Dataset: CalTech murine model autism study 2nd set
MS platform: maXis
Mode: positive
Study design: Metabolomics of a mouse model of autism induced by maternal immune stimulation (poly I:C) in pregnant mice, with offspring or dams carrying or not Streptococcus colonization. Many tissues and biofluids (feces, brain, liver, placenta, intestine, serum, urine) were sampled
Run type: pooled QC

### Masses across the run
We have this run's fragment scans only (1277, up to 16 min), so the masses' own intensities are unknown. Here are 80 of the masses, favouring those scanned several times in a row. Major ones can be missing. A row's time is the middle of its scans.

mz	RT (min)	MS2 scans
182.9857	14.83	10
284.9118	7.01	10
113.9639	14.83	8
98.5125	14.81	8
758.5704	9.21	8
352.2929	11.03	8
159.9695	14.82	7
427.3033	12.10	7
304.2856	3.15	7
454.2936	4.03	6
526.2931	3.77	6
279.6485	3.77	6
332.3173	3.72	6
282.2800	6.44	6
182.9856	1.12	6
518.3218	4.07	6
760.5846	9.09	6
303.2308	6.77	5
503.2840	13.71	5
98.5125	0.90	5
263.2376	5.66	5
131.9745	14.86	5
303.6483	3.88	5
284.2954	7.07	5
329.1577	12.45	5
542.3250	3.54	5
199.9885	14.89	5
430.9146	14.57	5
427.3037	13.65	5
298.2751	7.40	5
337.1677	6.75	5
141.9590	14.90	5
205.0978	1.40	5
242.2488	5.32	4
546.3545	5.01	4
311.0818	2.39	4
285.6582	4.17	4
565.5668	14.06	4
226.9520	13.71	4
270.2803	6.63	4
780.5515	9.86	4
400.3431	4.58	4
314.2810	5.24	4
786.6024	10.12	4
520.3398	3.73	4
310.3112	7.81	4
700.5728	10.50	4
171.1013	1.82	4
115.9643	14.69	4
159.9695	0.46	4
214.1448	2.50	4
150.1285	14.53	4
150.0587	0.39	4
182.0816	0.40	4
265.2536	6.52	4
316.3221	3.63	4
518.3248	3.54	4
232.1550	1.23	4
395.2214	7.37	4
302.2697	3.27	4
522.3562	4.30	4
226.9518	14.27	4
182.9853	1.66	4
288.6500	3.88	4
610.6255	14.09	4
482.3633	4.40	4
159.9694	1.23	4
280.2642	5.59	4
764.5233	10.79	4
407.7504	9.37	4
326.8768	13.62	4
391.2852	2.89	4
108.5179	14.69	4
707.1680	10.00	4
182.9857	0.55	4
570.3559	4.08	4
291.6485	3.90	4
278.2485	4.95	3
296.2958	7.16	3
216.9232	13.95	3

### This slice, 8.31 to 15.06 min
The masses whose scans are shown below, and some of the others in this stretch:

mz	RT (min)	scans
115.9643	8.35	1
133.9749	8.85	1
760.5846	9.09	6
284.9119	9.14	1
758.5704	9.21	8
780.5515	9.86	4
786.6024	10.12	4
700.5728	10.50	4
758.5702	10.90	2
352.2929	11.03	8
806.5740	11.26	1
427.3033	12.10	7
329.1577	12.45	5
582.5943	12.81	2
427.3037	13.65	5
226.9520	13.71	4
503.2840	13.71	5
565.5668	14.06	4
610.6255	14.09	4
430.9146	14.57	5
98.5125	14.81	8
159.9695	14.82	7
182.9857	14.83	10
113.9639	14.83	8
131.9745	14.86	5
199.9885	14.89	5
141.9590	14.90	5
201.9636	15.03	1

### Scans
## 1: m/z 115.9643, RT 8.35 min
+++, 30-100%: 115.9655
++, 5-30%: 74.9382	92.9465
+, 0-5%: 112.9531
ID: Reads as inorganic or metal-containing ion. This scan alone may not settle the call. (p = 0.58)

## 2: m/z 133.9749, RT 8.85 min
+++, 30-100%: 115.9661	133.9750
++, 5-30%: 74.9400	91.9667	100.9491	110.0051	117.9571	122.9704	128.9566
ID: Reads as inorganic or metal-containing ion. (p = 0.80)

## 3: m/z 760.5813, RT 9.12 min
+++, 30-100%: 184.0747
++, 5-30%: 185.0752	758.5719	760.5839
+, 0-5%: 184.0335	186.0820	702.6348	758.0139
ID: Ion C42H83NO8P+, likely [M+H]+ of C42H82NO8P; structure open. (p = 0.93)

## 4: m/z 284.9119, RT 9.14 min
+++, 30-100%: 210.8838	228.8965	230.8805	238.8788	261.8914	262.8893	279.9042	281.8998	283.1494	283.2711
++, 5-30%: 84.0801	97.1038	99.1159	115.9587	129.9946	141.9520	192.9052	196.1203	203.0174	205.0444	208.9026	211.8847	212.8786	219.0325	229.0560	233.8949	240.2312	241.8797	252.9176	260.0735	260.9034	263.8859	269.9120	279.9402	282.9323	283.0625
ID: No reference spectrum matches. Formula: undetermined. Losses from the precursor: 3 H2O to 230.8805.

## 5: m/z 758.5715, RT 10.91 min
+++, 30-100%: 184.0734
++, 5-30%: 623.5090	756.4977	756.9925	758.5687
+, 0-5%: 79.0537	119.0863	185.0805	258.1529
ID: Fragments: 623.5090 C41H67O4+, 184.0734 C5H15NO4P+. Lipid: PC 34:2 (C42H80NO8P, [M+H]+).

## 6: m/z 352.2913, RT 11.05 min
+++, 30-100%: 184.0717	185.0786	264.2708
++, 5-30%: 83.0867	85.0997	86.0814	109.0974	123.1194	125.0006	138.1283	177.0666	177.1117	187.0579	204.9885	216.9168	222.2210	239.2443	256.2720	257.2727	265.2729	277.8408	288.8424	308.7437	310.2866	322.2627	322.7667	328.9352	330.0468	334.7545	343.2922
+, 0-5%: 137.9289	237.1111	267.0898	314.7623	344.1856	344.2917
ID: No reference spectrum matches. Formula: undetermined.

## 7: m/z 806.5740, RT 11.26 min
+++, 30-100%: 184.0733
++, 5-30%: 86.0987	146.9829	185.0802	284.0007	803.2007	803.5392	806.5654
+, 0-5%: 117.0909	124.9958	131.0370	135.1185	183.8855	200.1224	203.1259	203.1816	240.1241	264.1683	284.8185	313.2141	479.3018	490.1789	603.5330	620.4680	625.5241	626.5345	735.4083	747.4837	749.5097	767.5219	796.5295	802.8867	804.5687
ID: Peaks explained: 749.5097 C43H74O8P+, 185.0802 C9H13O4+, 184.0733 C5H15NO4P+, 117.0909 C6H13O2+. Ion C46H81NO8P+, likely [M+H]+ of C46H80NO8P; structure open. (p = 0.84)

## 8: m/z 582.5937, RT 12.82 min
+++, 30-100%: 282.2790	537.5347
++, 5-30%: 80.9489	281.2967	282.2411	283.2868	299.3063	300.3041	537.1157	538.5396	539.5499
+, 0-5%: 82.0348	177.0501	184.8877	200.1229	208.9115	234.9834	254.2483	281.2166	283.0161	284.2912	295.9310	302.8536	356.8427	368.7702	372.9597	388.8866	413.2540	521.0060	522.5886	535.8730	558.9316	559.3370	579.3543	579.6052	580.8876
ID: Fragment formulas: 537.5347 C34H69N2O2+, 282.2790 C18H36NO+, 281.2967 C18H37N2+. [M+NH4]+ of C36H72N2O2; a weak lead is N-[2-(hexadecanoylamino)ethyl]octadecanamide, CCCCCCCCCCCCCCCCCC(=O)NCCNC(=O)CCCCCCCCCCCCCCC or something close to it. (p = 0.68)

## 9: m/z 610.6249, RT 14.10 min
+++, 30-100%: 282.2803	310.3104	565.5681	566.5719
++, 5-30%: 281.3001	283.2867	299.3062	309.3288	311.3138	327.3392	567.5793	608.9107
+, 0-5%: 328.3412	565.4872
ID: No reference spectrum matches. Formula candidates: C38H80N3O2+ 0.42. Losses from the precursor: C2H7N to 565.5681.

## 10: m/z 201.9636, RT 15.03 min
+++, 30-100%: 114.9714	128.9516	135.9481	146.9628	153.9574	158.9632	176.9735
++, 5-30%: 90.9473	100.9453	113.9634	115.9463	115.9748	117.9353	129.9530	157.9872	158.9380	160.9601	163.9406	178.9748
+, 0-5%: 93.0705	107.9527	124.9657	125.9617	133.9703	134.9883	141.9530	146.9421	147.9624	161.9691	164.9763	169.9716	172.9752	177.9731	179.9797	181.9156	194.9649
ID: Reads as inorganic or metal-containing ion. (p = 0.80)

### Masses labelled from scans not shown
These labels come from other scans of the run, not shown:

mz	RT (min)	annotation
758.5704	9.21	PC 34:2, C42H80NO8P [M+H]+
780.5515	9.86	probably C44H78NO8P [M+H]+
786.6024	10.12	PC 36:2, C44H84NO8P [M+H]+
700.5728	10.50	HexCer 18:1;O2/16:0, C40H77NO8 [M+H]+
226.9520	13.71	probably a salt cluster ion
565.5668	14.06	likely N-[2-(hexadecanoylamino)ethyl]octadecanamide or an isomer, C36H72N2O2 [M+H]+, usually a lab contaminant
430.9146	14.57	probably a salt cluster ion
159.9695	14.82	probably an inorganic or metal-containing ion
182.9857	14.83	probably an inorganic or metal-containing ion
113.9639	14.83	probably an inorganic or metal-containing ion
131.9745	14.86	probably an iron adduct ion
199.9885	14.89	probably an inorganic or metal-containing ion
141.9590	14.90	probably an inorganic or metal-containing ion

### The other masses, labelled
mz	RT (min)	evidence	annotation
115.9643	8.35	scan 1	probably an inorganic or metal-containing ion
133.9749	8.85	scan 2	probably an inorganic or metal-containing ion
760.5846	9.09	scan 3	probably C42H82NO8P [M+H]+
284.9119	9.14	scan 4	unknown
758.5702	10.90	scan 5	PC 34:2, C42H80NO8P [M+H]+
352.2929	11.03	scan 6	unknown
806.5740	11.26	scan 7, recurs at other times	probably C46H80NO8P [M+H]+ (perhaps background, or a peak's tail)
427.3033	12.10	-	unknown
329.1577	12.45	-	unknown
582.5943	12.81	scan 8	tentatively N-[2-(hexadecanoylamino)ethyl]octadecanamide or an isomer, C36H72N2O2 [M+NH4]+, usually a lab contaminant
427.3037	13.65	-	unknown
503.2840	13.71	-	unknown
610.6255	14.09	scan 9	unknown
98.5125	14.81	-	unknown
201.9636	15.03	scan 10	probably an inorganic or metal-containing ion